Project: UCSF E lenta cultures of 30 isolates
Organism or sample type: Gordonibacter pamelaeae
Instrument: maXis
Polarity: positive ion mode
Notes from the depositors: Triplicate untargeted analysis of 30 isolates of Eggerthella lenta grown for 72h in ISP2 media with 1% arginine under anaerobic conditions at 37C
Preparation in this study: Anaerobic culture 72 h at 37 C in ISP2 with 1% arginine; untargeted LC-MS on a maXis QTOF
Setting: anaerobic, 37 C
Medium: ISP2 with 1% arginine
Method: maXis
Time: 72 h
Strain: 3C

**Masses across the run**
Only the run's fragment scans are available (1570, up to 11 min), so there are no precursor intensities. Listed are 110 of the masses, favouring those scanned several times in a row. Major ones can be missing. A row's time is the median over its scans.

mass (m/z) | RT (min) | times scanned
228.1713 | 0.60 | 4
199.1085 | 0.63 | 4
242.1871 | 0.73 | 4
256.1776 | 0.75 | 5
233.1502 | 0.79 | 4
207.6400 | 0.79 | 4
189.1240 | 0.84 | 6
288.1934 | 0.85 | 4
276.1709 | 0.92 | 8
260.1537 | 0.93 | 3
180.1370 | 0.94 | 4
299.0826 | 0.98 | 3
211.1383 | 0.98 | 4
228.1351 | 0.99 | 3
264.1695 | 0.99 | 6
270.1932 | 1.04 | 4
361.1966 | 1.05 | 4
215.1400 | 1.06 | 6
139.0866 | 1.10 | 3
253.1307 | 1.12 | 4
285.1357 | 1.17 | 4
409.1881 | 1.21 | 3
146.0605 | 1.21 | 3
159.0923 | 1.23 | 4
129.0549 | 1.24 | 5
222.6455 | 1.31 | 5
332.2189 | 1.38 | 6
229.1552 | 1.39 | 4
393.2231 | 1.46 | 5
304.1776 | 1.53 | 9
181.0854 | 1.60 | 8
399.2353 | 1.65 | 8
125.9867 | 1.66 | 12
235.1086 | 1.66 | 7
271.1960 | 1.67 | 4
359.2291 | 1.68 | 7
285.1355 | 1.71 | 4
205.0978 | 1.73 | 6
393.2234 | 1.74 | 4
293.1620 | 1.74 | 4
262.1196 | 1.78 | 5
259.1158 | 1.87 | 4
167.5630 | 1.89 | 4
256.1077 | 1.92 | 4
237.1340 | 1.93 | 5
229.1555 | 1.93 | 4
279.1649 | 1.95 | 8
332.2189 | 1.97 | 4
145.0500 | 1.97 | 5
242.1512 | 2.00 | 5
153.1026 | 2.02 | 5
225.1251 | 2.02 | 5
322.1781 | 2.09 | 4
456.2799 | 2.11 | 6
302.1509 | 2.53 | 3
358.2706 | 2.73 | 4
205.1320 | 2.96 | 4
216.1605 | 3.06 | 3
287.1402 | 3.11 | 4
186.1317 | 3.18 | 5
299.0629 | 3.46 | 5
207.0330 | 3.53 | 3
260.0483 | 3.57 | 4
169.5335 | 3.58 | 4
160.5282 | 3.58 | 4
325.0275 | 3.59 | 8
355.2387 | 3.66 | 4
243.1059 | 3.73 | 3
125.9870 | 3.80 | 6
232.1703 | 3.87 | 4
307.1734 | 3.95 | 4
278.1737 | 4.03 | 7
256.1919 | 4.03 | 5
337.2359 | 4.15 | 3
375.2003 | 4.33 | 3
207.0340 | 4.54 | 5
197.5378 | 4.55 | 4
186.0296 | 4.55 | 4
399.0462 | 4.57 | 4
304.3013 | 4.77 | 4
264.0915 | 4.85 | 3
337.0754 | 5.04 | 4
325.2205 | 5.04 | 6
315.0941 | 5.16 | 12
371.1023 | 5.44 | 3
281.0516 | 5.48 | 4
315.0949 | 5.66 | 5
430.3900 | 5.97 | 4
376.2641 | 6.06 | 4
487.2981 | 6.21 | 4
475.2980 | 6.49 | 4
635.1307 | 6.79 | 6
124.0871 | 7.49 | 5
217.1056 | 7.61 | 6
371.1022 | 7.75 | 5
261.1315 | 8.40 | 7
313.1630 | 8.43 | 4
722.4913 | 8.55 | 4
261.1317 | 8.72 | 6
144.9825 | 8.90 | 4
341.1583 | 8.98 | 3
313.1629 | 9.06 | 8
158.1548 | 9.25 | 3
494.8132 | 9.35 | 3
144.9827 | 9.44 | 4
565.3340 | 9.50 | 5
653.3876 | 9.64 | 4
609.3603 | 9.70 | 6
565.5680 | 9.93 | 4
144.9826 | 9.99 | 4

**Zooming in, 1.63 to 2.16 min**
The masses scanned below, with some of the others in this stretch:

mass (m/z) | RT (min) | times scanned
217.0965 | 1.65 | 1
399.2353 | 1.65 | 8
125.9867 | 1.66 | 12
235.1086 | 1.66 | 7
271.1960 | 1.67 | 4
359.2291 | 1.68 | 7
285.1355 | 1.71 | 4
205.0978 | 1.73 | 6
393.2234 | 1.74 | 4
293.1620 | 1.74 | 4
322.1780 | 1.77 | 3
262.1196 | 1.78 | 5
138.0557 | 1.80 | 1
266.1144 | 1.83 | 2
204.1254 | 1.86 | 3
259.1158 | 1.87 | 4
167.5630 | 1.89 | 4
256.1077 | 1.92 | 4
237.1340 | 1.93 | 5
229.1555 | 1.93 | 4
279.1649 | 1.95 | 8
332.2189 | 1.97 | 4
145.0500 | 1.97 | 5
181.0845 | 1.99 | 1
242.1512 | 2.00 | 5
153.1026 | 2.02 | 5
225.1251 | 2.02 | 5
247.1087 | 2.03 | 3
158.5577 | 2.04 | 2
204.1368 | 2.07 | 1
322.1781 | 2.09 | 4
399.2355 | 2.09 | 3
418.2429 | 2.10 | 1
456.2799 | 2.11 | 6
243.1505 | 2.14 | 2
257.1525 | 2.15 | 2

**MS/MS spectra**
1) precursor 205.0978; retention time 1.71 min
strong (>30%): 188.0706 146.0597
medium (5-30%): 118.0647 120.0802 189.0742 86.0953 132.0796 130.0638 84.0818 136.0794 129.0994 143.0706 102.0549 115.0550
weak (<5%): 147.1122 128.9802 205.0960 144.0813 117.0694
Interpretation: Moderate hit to Tryptophan, NC(Cc1c[nH]c2ccccc12)C(=O)O; C11H12N2O2 as [M+H]+. The formula is firmer than the structure. The isomer O=C(O)CNCc1c[nH]c2ccccc12 fits about as well. Class: Indoles and derivatives.
Assigned peaks:
  115.0550: C9H7+
  117.0694: C9H9+
  118.0647: C8H8N+
  144.0813: C10H10N+
  146.0597: C9H8NO+
  188.0706: C11H10NO2+
  205.0960: C11H13N2O2+ (precursor)

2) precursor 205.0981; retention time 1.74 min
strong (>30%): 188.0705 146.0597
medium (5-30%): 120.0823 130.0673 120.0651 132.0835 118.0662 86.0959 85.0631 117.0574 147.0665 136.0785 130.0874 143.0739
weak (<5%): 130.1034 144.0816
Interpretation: Likely formula C11H12N2O2 ([M+H]+, ion C11H13N2O2+). Confidence 0.99.
Candidates for C11H12N2O2 [M+H]+, with the chance of each:
  2-(1H-indol-3-ylmethylamino)acetic acid, O=C(O)CNCc1c[nH]c2ccccc12, p=0.43
  Tryptophan, NC(Cc1c[nH]c2ccccc12)C(=O)O, p=0.12
  other, p=0.45
Assigned peaks:
  118.0662: C8H8N+
  144.0816: C10H10N+
  146.0597: C9H8NO+
  188.0705: C11H10NO2+

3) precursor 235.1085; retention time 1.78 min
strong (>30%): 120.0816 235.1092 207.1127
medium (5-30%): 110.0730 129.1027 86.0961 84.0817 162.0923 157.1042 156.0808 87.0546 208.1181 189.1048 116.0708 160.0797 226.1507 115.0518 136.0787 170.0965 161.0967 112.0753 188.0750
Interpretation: Likely formula C12H14N2O3 ([M+H]+, ion C12H15N2O3+). Confidence 0.84.
Assigned peaks:
  84.0817: C5H10N+
  87.0546: C3H7N2O+
  116.0708: C5H10NO2+
  120.0816: C8H10N+
  156.0808: C11H10N+
  161.0967: C11H13O+
  162.0923: C10H12NO+
  207.1127: C11H15N2O2+
  235.1092: C12H15N2O3+ (precursor)

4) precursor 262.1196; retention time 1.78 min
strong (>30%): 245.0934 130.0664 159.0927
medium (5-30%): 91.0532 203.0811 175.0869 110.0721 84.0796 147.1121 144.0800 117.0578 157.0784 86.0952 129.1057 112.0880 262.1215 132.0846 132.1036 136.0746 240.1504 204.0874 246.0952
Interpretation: Likely formula C13H15N3O3 ([M+H]+, ion C13H16N3O3+). Confidence 0.94.
Candidates for C13H15N3O3 [M+H]+, with the chance of each:
  Trp-gly, NC(Cc1c[nH]c2ccccc12)C(=O)NCC(=O)O, p=0.33
  other, p=0.67
Assigned peaks:
  110.0721: C5H8N3+
  112.0880: C5H10N3+
  117.0578: C8H7N+•
  130.0664: C9H8N+
  159.0927: C10H11N2+
  175.0869: C10H11N2O+
  203.0811: C11H11N2O2+
  245.0934: C13H13N2O3+
  262.1215: C13H16N3O3+ (precursor)

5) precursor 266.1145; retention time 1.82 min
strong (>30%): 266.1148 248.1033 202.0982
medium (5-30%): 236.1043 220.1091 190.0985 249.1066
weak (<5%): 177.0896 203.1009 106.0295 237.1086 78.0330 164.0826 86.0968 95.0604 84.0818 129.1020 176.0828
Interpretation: Likely formula C12H15N3O4 ([M+H]+, ion C12H16N3O4+). Confidence 0.89.
Assigned peaks:
  78.0330: C5H4N+
  84.0818: C5H10N+
  86.0968: C5H12N+
  95.0604: C5H7N2+
  106.0295: C6H4NO+
  129.1020: C6H13N2O+
  164.0826: C8H10N3O+
  176.0828: C9H10N3O+
  190.0985: C10H12N3O+
  202.0982: C11H12N3O+
  220.1091: C11H14N3O2+
  236.1043: C11H14N3O3+
  248.1033: C12H14N3O3+
  266.1148: C12H16N3O4+ (precursor)

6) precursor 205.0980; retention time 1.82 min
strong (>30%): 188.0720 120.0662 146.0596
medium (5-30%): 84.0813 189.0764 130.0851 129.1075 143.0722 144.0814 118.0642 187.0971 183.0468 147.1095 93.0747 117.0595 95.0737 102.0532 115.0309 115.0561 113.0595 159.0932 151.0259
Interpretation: Likely formula C11H12N2O2 ([M+H]+, ion C11H13N2O2+). Confidence 0.95.
Candidates for C11H12N2O2 [M+H]+, with the chance of each:
  2-(1H-indol-3-ylmethylamino)acetic acid, O=C(O)CNCc1c[nH]c2ccccc12, p=0.43
  Tryptophan, NC(Cc1c[nH]c2ccccc12)C(=O)O, p=0.11
  other, p=0.46
Assigned peaks:
  84.0813: C5H10N+
  113.0595: C6H9O2+
  144.0814: C10H10N+
  146.0596: C9H8NO+
  188.0720: C11H10NO2+

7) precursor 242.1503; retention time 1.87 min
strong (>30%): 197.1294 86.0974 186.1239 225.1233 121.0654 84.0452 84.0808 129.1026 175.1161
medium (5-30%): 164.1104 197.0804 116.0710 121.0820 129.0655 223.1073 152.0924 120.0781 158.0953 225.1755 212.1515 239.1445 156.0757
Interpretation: Tentative composition C11H20N3O3+. Confidence 0.61. Class: Carboxylic acids and derivatives.
Assigned peaks:
  84.0452: C4H6NO+
  84.0808: C5H10N+
  86.0974: C5H12N+
  116.0710: C5H10NO2+
  121.0654: C8H9O+
  129.0655: C5H9N2O2+
  129.1026: C6H13N2O+
  186.1239: C8H16N3O2+
  197.1294: C10H17N2O2+
  225.1233: C11H17N2O3+

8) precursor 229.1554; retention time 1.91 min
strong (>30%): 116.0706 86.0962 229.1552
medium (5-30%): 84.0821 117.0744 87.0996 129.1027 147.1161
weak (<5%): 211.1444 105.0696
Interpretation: Likely formula C11H20N2O3 ([M+H]+, ion C11H21N2O3+). Confidence 0.95. Class: Carboxylic acids and derivatives.
Candidates for C11H20N2O3 [M+H]+, with the chance of each:
  H-Ile-Pro-OH, CCC(C)C(N)C(=O)N1CCCC1C(=O)O, p=0.18
  Leucylproline, CC(C)CC(N)C(=O)N1CCCC1C(=O)O, p=0.14
  other, p=0.68
Assigned peaks:
  86.0962: C5H12N+
  105.0696: C8H9+
  116.0706: C5H10NO2+
  129.1027: C6H13N2O+
  211.1444: C11H19N2O2+
  229.1552: C11H21N2O3+ (precursor)

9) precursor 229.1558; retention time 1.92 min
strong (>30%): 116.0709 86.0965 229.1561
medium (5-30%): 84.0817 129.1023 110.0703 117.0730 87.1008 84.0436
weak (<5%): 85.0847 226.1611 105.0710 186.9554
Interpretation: Likely formula C11H20N2O3 ([M+H]+, ion C11H21N2O3+). Confidence 0.94. Class: Carboxylic acids and derivatives.
Candidates for C11H20N2O3 [M+H]+, with the chance of each:
  H-Ile-Pro-OH, CCC(C)C(N)C(=O)N1CCCC1C(=O)O, p=0.17
  Leucylproline, CC(C)CC(N)C(=O)N1CCCC1C(=O)O, p=0.14
  other, p=0.69
Assigned peaks:
  84.0436: C4H6NO+
  84.0817: C5H10N+
  86.0965: C5H12N+
  105.0710: C8H9+
  116.0709: C5H10NO2+
  129.1023: C6H13N2O+
  229.1561: C11H21N2O3+ (precursor)

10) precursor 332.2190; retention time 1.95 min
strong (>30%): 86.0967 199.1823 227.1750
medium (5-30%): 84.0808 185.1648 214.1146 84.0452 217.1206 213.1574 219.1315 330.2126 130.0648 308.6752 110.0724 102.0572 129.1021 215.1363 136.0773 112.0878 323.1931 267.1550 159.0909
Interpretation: Likely formula C15H29N3O5 ([M+H]+, ion C15H30N3O5+). Confidence 0.94.
Assigned peaks:
  84.0452: C4H6NO+
  84.0808: C5H10N+
  86.0967: C5H12N+
  110.0724: C5H8N3+
  112.0878: C5H10N3+
  129.1021: C6H13N2O+
  130.0648: C9H8N+
  185.1648: C10H21N2O+
  217.1206: C12H15N3O+•
  227.1750: C12H23N2O2+

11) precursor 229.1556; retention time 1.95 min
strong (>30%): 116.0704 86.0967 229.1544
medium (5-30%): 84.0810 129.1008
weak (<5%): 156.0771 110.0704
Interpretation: Likely formula C11H20N2O3 ([M+H]+, ion C11H21N2O3+). Confidence 0.95. Class: Carboxylic acids and derivatives.
Candidates for C11H20N2O3 [M+H]+, with the chance of each:
  H-Ile-Pro-OH, CCC(C)C(N)C(=O)N1CCCC1C(=O)O, p=0.18
  Leucylproline, CC(C)CC(N)C(=O)N1CCCC1C(=O)O, p=0.14
  other, p=0.68
Assigned peaks:
  84.0810: C5H10N+
  86.0967: C5H12N+
  116.0704: C5H10NO2+
  229.1544: C11H21N2O3+ (precursor)

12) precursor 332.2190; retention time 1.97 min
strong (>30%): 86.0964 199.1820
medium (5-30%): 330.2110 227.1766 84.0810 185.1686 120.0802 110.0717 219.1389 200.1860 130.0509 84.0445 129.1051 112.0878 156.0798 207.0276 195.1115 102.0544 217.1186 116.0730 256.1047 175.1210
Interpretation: Likely formula C15H29N3O5 ([M+H]+, ion C15H30N3O5+). Confidence 0.95.
Assigned peaks:
  84.0445: C4H6NO+
  84.0810: C5H10N+
  86.0964: C5H12N+
  102.0544: C4H8NO2+
  110.0717: C5H8N3+
  112.0878: C5H10N3+
  120.0802: C8H10N+
  130.0509: C5H8NO3+
  199.1820: C11H23N2O+
  217.1186: C9H17N2O4+
  219.1389: C14H19O2+
  227.1766: C12H23N2O2+

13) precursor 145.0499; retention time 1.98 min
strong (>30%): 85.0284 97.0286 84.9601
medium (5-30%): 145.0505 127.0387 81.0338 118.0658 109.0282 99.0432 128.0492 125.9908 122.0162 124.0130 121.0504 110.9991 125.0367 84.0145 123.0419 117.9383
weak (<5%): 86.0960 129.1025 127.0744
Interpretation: The ion is C6H9O4+. Confidence 1.00.
Assigned peaks:
  81.0338: C5H5O+
  85.0284: C4H5O2+
  97.0286: C5H5O2+
  109.0282: C6H5O2+
  127.0387: C6H7O3+
  145.0505: C6H9O4+ (precursor)

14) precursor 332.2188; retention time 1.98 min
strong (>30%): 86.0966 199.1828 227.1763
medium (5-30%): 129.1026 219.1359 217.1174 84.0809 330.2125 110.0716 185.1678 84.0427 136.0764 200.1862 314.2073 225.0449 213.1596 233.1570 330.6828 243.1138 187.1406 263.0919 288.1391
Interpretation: Likely formula C15H29N3O5 ([M+H]+, ion C15H30N3O5+). Confidence 0.95.
Assigned peaks:
  84.0809: C5H10N+
  86.0966: C5H12N+
  110.0716: C5H8N3+
  129.1026: C6H13N2O+
  136.0764: C8H10NO+
  213.1596: C11H21N2O2+
  217.1174: C9H17N2O4+
  219.1359: C12H17N3O+•
  227.1763: C12H23N2O2+
  314.2073: C15H28N3O4+

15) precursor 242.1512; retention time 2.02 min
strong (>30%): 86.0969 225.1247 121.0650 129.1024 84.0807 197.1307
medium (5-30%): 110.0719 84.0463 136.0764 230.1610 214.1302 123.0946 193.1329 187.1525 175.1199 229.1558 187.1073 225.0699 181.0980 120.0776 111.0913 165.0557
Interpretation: The ion is C11H20N3O3+. Confidence 0.97.
Candidates for C11H19N3O3 [M+H]+, with the chance of each:
  CC(C)CC1NC(=O)C(CCC(N)=O)NC1=O, p=0.33
  other, p=0.67
Assigned peaks:
  84.0807: C5H10N+
  86.0969: C5H12N+
  110.0719: C5H8N3+
  111.0913: C6H11N2+
  120.0776: C3H10N3O2+
  121.0650: C8H9O+
  129.1024: C6H13N2O+
  136.0764: C8H10NO+
  181.0980: C9H13N2O2+
  187.1073: C8H15N2O3+
  225.1247: C11H17N2O3+

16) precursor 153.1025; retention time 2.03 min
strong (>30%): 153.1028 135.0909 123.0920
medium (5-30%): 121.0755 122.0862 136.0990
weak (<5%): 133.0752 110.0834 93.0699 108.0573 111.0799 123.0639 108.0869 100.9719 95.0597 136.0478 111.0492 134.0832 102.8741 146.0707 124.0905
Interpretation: The ion is C8H13N2O+. Confidence 1.00.
Assigned peaks:
  93.0699: C7H9+
  95.0597: C5H7N2+
  111.0799: C7H11O+
  121.0755: C7H9N2+
  123.0920: C7H11N2+
  135.0909: C8H11N2+
  136.0990: C8H12N2+•
  153.1028: C8H13N2O+ (precursor)

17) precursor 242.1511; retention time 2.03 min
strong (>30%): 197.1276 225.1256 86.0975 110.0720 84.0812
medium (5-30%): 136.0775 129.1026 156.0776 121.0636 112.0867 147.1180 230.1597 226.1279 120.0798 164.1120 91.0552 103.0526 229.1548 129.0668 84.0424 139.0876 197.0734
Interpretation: The ion is C11H20N3O3+. Confidence 0.97.
Candidates for C11H19N3O3 [M+H]+, with the chance of each:
  CC(C)CC1NC(=O)C(CCC(N)=O)NC1=O, p=0.33
  other, p=0.67
Assigned peaks:
  84.0812: C5H10N+
  86.0975: C5H12N+
  91.0552: C7H7+
  110.0720: C5H8N3+
  112.0867: C5H10N3+
  121.0636: C6H7N3+•
  129.0668: C5H9N2O2+
  129.1026: C6H13N2O+
  139.0876: C7H11N2O+
  156.0776: C6H10N3O2+
  197.1276: C10H17N2O2+

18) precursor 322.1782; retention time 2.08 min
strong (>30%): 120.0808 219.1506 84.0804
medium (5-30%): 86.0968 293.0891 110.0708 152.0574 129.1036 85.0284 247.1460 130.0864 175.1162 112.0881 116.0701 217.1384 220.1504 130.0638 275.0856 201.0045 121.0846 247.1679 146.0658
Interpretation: Likely formula C16H23N3O4 ([M+H]+, ion C16H24N3O4+). Confidence 0.94.
Candidates for C16H23N3O4 [M+H]+, with the chance of each:
  Phe-Val-Gly, CC(C)C(NC(=O)C(N)Cc1ccccc1)C(=O)NCC(=O)O, p=0.17
  Val-Phe-Gly, CC(C)C(N)C(=O)NC(Cc1ccccc1)C(=O)NCC(=O)O, p=0.08
  Phe-Gly-Val, CC(C)C(NC(=O)CNC(=O)C(N)Cc1ccccc1)C(=O)O, p=0.04
  other, p=0.71
Assigned peaks:
  84.0804: C5H10N+
  85.0284: C4H5O2+
  86.0968: C5H12N+
  110.0708: C5H8N3+
  116.0701: C5H10NO2+
  120.0808: C8H10N+
  130.0864: C6H12NO2+
  152.0574: C7H8N2O2+•
  219.1506: C13H19N2O+
  247.1460: C14H19N2O2+

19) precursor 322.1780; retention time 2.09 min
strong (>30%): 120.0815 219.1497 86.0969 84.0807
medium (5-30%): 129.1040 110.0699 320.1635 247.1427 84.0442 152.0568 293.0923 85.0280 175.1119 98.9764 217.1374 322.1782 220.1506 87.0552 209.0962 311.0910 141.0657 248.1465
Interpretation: Likely formula C16H23N3O4 ([M+H]+, ion C16H24N3O4+). Confidence 0.94.
Candidates for C16H23N3O4 [M+H]+, with the chance of each:
  Phe-Val-Gly, CC(C)C(NC(=O)C(N)Cc1ccccc1)C(=O)NCC(=O)O, p=0.17
  Val-Phe-Gly, CC(C)C(N)C(=O)NC(Cc1ccccc1)C(=O)NCC(=O)O, p=0.08
  Phe-Gly-Val, CC(C)C(NC(=O)CNC(=O)C(N)Cc1ccccc1)C(=O)O, p=0.04
  other, p=0.71
Assigned peaks:
  84.0442: C4H6NO+
  84.0807: C5H10N+
  85.0280: C4H5O2+
  86.0969: C5H12N+
  87.0552: C3H7N2O+
  120.0815: C8H10N+
  141.0657: C6H9N2O2+
  175.1119: C12H15O+
  209.0962: C15H13O+
  219.1497: C13H19N2O+
  322.1782: C16H24N3O4+ (precursor)

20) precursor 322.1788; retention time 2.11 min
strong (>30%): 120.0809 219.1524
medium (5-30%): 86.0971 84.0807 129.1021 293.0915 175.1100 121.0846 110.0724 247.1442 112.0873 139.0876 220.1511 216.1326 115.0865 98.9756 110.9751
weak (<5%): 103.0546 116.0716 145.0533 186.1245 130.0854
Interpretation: Likely formula C16H23N3O4 ([M+H]+, ion C16H24N3O4+). Confidence 0.95.
Candidates for C16H23N3O4 [M+H]+, with the chance of each:
  Phe-Val-Gly, CC(C)C(NC(=O)C(N)Cc1ccccc1)C(=O)NCC(=O)O, p=0.17
  Val-Phe-Gly, CC(C)C(N)C(=O)NC(Cc1ccccc1)C(=O)NCC(=O)O, p=0.08
  Phe-Gly-Val, CC(C)C(NC(=O)CNC(=O)C(N)Cc1ccccc1)C(=O)O, p=0.04
  other, p=0.71
Assigned peaks:
  84.0807: C5H10N+
  86.0971: C5H12N+
  103.0546: C8H7+
  112.0873: C5H10N3+
  115.0865: C5H11N2O+
  116.0716: C5H10NO2+
  120.0809: C8H10N+
  129.1021: C6H13N2O+
  139.0876: C7H11N2O+
  175.1100: C10H13N3+•
  186.1245: C8H16N3O2+
  247.1442: C14H19N2O2+

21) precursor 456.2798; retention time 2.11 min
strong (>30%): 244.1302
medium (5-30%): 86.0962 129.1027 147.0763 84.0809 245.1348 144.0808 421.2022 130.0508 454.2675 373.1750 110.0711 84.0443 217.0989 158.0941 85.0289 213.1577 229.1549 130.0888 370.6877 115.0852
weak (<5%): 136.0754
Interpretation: Likely formula C21H37N5O6 ([M+H]+, ion C21H38N5O6+). Confidence 0.94.
Assigned peaks:
  84.0443: C4H6NO+
  84.0809: C5H10N+
  85.0289: C4H5O2+
  86.0962: C5H12N+
  110.0711: C5H8N3+
  129.1027: C6H13N2O+
  130.0508: C5H8NO3+
  136.0754: C8H10NO+
  144.0808: C10H10N+
  147.0763: C5H11N2O3+
  217.0989: C12H13N2O2+
  229.1549: C11H21N2O3+
  244.1302: C10H18N3O4+

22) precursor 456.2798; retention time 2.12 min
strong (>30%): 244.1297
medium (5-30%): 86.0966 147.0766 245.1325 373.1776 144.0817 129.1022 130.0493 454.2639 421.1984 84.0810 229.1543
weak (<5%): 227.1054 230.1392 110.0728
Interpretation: Likely formula C21H37N5O6 ([M+H]+, ion C21H38N5O6+). Confidence 0.95.
Assigned peaks:
  84.0810: C5H10N+
  86.0966: C5H12N+
  129.1022: C6H13N2O+
  130.0493: C5H8NO3+
  144.0817: C10H10N+
  147.0766: C5H11N2O3+
  229.1543: C11H21N2O3+
  244.1297: C10H18N3O4+

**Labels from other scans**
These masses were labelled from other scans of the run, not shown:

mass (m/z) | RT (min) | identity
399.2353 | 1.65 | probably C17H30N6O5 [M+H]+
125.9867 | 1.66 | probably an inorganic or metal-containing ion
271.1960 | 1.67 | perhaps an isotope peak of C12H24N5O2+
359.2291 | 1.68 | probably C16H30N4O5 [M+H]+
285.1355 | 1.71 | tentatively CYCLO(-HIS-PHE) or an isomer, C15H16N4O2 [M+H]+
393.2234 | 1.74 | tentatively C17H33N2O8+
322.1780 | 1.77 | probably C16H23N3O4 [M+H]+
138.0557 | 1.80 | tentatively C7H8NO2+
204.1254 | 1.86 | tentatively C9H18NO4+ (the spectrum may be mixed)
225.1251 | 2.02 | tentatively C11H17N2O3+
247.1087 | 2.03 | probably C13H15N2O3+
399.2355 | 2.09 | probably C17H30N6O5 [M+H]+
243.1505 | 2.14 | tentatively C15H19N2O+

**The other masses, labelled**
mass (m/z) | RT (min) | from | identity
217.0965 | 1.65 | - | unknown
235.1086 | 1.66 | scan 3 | probably C12H14N2O3 [M+H]+
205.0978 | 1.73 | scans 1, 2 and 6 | tentatively Tryptophan or an isomer, C11H12N2O2 [M+H]+
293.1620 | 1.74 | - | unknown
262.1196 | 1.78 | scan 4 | probably C13H15N3O3 [M+H]+
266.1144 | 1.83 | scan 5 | probably C12H15N3O4 [M+H]+
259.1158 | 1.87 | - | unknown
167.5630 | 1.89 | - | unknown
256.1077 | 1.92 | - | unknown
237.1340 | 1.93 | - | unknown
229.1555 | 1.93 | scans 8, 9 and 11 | probably C11H20N2O3 [M+H]+
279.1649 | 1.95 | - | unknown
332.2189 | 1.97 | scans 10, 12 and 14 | probably C15H29N3O5 [M+H]+
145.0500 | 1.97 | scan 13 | C6H9O4+
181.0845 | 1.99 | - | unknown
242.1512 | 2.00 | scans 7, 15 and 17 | tentatively C11H20N3O3+
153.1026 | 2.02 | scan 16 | C8H13N2O+
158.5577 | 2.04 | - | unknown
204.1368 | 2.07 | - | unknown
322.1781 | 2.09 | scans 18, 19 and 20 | probably C16H23N3O4 [M+H]+
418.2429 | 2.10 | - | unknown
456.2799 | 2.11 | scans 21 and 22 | probably C21H37N5O6 [M+H]+
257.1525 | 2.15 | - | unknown